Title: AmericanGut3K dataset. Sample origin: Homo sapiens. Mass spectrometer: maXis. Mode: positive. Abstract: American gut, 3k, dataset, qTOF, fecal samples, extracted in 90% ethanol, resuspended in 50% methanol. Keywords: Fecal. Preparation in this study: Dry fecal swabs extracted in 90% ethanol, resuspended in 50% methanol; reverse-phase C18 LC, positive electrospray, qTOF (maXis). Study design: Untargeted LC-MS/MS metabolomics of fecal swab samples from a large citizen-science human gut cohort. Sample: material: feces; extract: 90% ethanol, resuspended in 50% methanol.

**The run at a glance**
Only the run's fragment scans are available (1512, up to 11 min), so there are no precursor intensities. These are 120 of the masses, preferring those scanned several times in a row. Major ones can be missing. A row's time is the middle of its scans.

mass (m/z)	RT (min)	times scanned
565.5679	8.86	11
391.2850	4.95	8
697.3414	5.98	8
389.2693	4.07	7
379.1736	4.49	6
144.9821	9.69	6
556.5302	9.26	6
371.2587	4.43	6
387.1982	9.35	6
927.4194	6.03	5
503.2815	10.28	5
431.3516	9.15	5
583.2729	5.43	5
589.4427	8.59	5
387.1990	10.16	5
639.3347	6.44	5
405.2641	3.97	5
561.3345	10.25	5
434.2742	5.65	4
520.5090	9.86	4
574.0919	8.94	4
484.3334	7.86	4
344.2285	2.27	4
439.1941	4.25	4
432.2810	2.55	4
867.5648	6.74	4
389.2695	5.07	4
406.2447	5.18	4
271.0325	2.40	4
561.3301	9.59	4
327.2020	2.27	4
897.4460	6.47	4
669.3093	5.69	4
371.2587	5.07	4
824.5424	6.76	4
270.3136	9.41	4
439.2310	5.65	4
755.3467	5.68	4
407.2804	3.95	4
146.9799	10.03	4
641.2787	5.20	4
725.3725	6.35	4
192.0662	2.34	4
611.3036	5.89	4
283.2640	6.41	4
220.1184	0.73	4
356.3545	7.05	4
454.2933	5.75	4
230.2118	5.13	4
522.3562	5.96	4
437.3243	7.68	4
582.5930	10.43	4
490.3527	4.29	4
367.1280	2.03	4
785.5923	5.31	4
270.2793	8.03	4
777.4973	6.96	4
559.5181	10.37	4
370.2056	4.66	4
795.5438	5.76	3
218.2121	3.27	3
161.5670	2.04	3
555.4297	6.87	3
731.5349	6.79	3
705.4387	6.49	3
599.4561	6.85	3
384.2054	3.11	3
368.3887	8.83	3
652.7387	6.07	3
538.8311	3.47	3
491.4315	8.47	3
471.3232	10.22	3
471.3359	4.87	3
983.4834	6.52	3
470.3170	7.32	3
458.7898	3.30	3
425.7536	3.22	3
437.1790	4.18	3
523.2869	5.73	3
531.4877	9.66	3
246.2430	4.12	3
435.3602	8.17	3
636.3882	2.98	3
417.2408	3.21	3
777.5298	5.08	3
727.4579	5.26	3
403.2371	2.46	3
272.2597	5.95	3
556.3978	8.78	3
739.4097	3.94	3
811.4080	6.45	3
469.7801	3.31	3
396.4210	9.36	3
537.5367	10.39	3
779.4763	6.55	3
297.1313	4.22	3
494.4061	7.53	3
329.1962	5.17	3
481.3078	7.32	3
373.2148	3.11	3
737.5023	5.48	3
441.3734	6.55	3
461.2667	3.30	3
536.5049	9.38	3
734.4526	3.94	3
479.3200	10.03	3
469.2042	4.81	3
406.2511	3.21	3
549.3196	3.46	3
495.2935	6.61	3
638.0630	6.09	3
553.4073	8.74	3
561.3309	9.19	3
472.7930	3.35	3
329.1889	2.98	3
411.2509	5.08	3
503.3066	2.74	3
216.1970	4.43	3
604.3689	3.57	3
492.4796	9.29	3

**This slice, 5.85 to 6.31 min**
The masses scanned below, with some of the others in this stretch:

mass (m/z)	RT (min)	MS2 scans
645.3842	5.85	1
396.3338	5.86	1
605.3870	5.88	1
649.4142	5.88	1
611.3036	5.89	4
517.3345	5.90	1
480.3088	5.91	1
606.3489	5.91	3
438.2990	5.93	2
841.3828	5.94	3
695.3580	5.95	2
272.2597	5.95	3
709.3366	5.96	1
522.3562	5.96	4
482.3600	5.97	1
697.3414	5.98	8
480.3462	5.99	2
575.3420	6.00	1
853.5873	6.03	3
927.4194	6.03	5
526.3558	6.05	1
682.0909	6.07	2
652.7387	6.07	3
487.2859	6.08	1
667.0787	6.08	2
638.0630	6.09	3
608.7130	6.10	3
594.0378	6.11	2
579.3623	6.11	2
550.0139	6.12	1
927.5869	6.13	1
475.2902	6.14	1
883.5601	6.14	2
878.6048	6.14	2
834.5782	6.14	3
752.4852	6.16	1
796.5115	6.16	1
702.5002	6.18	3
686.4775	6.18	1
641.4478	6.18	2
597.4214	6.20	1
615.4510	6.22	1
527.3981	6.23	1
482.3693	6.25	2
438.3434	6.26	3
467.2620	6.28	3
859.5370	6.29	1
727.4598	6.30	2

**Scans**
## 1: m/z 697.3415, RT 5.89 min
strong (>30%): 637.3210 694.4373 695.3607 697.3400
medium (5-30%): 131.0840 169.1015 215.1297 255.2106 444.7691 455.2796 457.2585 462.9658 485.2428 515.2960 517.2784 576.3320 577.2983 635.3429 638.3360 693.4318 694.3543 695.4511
Tentative composition C33H54NaO14+. This scan alone may not settle the call.

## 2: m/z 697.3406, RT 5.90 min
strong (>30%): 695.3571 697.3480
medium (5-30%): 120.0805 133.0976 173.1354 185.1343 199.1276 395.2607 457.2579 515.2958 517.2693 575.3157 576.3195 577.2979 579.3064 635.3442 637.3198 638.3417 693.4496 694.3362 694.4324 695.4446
Mass differences fit C2H4O2 to 637.3198. Fragments with one fitting formula: 133.0976 C5H13N2O2+, 120.0805 C8H10N+.

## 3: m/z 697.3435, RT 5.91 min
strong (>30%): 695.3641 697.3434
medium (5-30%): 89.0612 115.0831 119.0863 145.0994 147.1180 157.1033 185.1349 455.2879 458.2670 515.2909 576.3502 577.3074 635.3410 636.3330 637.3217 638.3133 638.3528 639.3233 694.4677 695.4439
Tentative composition C33H54NaO14+. This scan alone may not settle the call.

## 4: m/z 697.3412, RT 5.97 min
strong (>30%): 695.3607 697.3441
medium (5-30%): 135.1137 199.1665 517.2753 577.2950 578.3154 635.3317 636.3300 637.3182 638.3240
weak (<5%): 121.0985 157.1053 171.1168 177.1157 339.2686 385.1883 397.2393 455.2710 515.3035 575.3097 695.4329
Tentative composition C33H54NaO14+. This scan alone may not settle the call.

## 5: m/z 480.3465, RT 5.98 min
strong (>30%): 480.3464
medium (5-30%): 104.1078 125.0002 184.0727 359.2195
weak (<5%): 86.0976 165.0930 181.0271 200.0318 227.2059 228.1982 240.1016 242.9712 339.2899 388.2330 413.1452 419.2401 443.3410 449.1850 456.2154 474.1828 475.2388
C24H51NO6P+; most likely C24H50NO6P as [M+H]+. No structure assigned. Likely class: Glycerophospholipids.
Peaks:
- m/z 86.0976 C5H12N+
- m/z 104.1078 C5H14NO+
- m/z 125.0002 C2H6O4P+
- m/z 181.0271 C5H10O5P+
- m/z 200.0318 C4H11NO6P+
- m/z 339.2899 C21H39O3+
- m/z 480.3464 C24H51NO6P+ (precursor)

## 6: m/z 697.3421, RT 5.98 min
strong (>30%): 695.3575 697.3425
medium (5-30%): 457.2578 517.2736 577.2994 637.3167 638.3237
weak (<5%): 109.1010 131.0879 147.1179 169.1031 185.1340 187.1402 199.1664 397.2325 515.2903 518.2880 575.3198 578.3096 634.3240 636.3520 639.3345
Tentative composition C33H54NaO14+. This scan alone may not settle the call.

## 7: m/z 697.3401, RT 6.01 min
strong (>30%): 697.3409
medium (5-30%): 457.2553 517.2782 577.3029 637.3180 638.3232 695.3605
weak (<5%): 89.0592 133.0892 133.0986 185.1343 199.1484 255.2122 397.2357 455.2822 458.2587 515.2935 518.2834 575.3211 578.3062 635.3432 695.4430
Tentative composition C33H54NaO14+. This scan alone may not settle the call.
Peaks:
- m/z 89.0592 C4H9O2+
- m/z 199.1484 C15H19+
- m/z 255.2122 C19H27+
- m/z 397.2357 C23H34NaO4+
- m/z 457.2553 C25H38NaO6+
- m/z 517.2782 C27H42NaO8+
- m/z 577.3029 C31H45O10+
- m/z 635.3432 C32H52NaO11+
- m/z 637.3180 C31H50NaO12+
- m/z 697.3409 C33H54NaO14+ (precursor)

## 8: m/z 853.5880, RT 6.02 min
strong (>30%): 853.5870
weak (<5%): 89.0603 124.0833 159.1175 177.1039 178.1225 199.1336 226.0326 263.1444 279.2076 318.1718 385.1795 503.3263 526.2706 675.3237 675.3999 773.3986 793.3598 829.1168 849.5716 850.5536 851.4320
Tentative composition C42H86NaO15+. This ion alone may not settle the call.

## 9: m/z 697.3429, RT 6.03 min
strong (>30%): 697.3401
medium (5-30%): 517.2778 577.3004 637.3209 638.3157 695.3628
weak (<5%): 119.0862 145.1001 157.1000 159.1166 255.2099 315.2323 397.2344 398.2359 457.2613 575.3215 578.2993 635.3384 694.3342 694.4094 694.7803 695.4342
Tentative composition C33H54NaO14+. This scan alone may not settle the call.

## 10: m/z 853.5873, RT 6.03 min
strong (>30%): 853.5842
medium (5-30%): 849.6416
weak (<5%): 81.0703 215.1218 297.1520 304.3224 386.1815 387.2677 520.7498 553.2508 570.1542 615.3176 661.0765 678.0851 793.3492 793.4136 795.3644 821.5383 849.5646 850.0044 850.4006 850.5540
Tentative composition C42H86NaO15+. This ion alone may not settle the call.

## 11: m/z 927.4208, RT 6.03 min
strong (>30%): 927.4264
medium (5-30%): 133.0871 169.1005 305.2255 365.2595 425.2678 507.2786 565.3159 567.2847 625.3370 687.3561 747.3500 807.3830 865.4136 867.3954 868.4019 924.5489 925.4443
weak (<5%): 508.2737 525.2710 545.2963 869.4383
Fragments with one fitting formula: 133.0871 C6H13O3+. Often a marker: 133.0871 (polyethylene glycol unit); isomers are possible.

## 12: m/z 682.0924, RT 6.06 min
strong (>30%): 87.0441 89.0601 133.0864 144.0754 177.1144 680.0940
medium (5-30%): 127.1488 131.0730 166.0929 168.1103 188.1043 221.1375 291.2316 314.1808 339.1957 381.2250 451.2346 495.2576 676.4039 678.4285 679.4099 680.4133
Fragments with one fitting formula: 133.0864 C6H13O3+, 127.1488 C9H19+, 89.0601 C4H9O2+, 87.0441 C4H7O2+. Often a marker: 133.0864 (polyethylene glycol unit), 89.0601 (polyethylene glycol unit); isomers are possible.

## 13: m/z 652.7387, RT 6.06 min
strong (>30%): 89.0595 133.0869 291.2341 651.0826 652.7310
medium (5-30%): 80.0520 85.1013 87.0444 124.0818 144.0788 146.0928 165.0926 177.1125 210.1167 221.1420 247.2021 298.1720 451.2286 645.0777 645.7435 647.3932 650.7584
Fragments with one fitting formula: 146.0928 C5H12N3O2+, 133.0869 C6H13O3+, 89.0595 C4H9O2+, 87.0444 C4H7O2+, 85.1013 C6H13+. Often a marker: 133.0869 (polyethylene glycol unit), 89.0595 (polyethylene glycol unit); isomers are possible.

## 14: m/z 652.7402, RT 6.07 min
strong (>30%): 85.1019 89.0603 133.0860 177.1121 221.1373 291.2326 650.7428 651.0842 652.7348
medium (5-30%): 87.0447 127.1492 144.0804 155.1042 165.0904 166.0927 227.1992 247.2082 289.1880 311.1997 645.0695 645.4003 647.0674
Fragments with one fitting formula: 144.0804 C10H10N+, 127.1492 C9H19+, 89.0603 C4H9O2+, 87.0447 C4H7O2+, 85.1019 C6H13+. Often a marker: 89.0603 (polyethylene glycol unit); isomers are possible.

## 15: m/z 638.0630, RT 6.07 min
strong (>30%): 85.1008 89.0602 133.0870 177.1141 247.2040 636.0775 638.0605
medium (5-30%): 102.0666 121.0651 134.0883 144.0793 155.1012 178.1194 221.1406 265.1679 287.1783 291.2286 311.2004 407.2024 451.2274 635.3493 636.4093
Fragments with one fitting formula: 133.0870 C6H13O3+, 121.0651 C8H9O+, 89.0602 C4H9O2+, 85.1008 C6H13+. Often a marker: 133.0870 (polyethylene glycol unit), 89.0602 (polyethylene glycol unit); isomers are possible.

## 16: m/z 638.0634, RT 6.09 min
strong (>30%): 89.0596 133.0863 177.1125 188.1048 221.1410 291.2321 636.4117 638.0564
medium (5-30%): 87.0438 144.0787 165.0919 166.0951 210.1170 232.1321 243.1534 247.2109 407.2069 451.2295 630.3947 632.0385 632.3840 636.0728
Fragments with one fitting formula: 165.0919 C10H13O2+, 133.0863 C6H13O3+, 89.0596 C4H9O2+, 87.0438 C4H7O2+. Often a marker: 133.0863 (polyethylene glycol unit), 89.0596 (polyethylene glycol unit); isomers are possible.

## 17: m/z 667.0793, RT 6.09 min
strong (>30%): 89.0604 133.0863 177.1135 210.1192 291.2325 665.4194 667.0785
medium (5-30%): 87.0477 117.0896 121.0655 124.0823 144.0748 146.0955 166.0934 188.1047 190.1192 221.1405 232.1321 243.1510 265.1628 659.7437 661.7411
Fragments with one fitting formula: 133.0863 C6H13O3+, 121.0655 C8H9O+, 89.0604 C4H9O2+. Often a marker: 133.0863 (polyethylene glycol unit), 89.0604 (polyethylene glycol unit); isomers are possible.

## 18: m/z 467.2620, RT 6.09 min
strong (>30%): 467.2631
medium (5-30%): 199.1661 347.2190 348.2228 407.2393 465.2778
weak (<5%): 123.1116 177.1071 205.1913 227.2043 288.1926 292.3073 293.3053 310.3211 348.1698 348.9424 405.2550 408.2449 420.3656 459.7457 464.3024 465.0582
Tentative composition C23H40NaO8+.

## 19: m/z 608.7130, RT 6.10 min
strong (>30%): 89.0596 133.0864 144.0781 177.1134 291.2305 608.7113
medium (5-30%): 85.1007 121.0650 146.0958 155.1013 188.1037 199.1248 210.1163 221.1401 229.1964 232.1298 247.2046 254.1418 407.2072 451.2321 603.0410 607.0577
Fragments with one fitting formula: 133.0864 C6H13O3+, 89.0596 C4H9O2+, 85.1007 C6H13+. Often a marker: 133.0864 (polyethylene glycol unit), 89.0596 (polyethylene glycol unit); isomers are possible.

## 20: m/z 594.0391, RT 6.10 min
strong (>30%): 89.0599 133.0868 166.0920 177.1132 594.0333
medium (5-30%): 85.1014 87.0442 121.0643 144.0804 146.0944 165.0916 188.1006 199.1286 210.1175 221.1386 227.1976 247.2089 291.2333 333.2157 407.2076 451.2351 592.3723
Fragments with one fitting formula: 144.0804 C10H10N+, 133.0868 C6H13O3+, 89.0599 C4H9O2+, 87.0442 C4H7O2+, 85.1014 C6H13+. Often a marker: 133.0868 (polyethylene glycol unit), 89.0599 (polyethylene glycol unit); isomers are possible.

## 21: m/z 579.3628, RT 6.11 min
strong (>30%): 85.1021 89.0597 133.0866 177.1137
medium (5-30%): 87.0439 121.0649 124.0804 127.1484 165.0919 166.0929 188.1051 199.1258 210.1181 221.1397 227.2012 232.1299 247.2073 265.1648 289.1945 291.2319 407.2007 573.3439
Fragments with one fitting formula: 165.0919 C10H13O2+, 133.0866 C6H13O3+, 127.1484 C9H19+, 89.0597 C4H9O2+, 87.0439 C4H7O2+, 85.1021 C6H13+. Often a marker: 133.0866 (polyethylene glycol unit), 89.0597 (polyethylene glycol unit); isomers are possible.

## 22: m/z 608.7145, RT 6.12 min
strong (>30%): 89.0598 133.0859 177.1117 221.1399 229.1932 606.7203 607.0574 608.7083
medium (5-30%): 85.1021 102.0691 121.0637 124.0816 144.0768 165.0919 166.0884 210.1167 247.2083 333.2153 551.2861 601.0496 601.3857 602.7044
Fragments with one fitting formula: 144.0768 C5H10N3O2+, 89.0598 C4H9O2+, 85.1021 C6H13+. Often a marker: 89.0598 (polyethylene glycol unit); isomers are possible.

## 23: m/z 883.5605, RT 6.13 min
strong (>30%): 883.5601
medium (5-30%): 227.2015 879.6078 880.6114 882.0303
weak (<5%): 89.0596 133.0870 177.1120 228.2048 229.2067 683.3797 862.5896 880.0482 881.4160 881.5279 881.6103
Tentatively CCCCCCCCCCCC(=O)OCCOCCOCCOCCOCCOCCOCCOCCOCCOCCOCCOCCOCCOCCOCCO or a related isomer (C42H84O17, [M+Na]+).

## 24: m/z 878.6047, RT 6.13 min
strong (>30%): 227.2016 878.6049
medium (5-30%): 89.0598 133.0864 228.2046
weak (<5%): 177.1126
Comes out with scan 23, and together they fit one molecule, C42H84O17, as [M+Na]+ there and [M+NH4]+ here. [M+NH4]+ of C42H84O17; probably CCCCCCCCCCCC(=O)OCCOCCOCCOCCOCCOCCOCCOCCOCCOCCOCCOCCOCCOCCOCCO or a near isomer. Likely class: Fatty Acyls.
Peaks:
- m/z 89.0598 C4H9O2+
- m/z 133.0864 C6H13O3+
- m/z 177.1126 C8H17O4+
- m/z 227.2016 C14H27O2+
- m/z 878.6049 C42H88NO17+ (precursor)

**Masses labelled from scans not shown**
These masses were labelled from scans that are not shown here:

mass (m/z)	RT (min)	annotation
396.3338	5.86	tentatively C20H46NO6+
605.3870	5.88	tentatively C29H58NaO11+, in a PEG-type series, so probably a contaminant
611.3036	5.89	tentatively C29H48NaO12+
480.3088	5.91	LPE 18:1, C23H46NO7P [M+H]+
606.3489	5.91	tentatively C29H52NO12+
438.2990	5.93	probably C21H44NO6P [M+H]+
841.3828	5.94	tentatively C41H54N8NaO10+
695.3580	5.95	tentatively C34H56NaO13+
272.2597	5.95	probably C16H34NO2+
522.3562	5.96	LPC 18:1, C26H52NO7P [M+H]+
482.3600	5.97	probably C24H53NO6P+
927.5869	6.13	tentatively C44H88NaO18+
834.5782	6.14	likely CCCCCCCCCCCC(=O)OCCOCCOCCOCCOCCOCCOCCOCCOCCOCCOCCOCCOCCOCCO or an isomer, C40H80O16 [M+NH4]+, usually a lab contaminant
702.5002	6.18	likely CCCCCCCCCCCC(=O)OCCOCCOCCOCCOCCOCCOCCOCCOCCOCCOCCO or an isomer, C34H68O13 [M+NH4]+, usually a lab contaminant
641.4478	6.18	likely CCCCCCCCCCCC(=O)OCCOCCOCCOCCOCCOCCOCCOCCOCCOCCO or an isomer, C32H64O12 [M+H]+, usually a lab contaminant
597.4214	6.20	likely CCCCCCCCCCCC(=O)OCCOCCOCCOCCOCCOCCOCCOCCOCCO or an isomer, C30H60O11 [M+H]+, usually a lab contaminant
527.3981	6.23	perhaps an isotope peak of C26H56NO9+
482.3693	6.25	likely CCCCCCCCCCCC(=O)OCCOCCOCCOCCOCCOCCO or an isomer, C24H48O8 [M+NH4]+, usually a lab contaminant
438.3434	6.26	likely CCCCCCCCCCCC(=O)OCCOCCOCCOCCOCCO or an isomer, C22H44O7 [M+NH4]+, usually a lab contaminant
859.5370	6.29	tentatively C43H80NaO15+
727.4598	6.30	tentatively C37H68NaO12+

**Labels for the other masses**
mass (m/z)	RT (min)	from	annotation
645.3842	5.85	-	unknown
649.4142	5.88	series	likely an ethoxylated polymer, in a series with steps of C2H4O
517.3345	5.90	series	likely an ethoxylated polymer, in a series with steps of C2H4O
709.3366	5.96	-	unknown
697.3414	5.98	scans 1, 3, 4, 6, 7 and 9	tentatively C33H54NaO14+
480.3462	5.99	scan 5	probably C24H50NO6P [M+H]+
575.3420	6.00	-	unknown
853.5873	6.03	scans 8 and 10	tentatively C42H86NaO15+
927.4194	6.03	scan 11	unknown
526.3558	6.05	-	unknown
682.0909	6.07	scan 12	unknown
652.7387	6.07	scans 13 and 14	unknown
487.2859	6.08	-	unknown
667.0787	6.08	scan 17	unknown
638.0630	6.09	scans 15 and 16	unknown
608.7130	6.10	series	likely an ethoxylated polymer, in a series with steps of C2H4O
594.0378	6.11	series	likely an ethoxylated polymer, in a series with steps of C2H4O
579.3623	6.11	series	likely an ethoxylated polymer, in a series with steps of C2H4O
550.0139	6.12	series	likely an ethoxylated polymer, in a series with steps of C2H4O
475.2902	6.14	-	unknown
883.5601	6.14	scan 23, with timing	probably [M+Na]+ of the molecule that gives 878.6048 (C42H84O17), usually a lab contaminant
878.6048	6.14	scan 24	likely CCCCCCCCCCCC(=O)OCCOCCOCCOCCOCCOCCOCCOCCOCCOCCOCCOCCOCCOCCOCCO or an isomer, C42H84O17 [M+NH4]+, usually a lab contaminant
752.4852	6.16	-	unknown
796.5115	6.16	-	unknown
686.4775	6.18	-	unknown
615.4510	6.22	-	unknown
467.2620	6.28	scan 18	tentatively C23H40NaO8+

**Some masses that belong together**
- At 6.14 min, 2 masses probably come from one molecule, likely CCCCCCCCCCCC(=O)OCCOCCOCCOCCOCCOCCOCCOCCOCCOCCOCCOCCOCCOCCOCCO or an isomer (C42H84O17), usually a lab contaminant: 878.6048 [M+NH4]+ and 883.5601 [M+Na]+.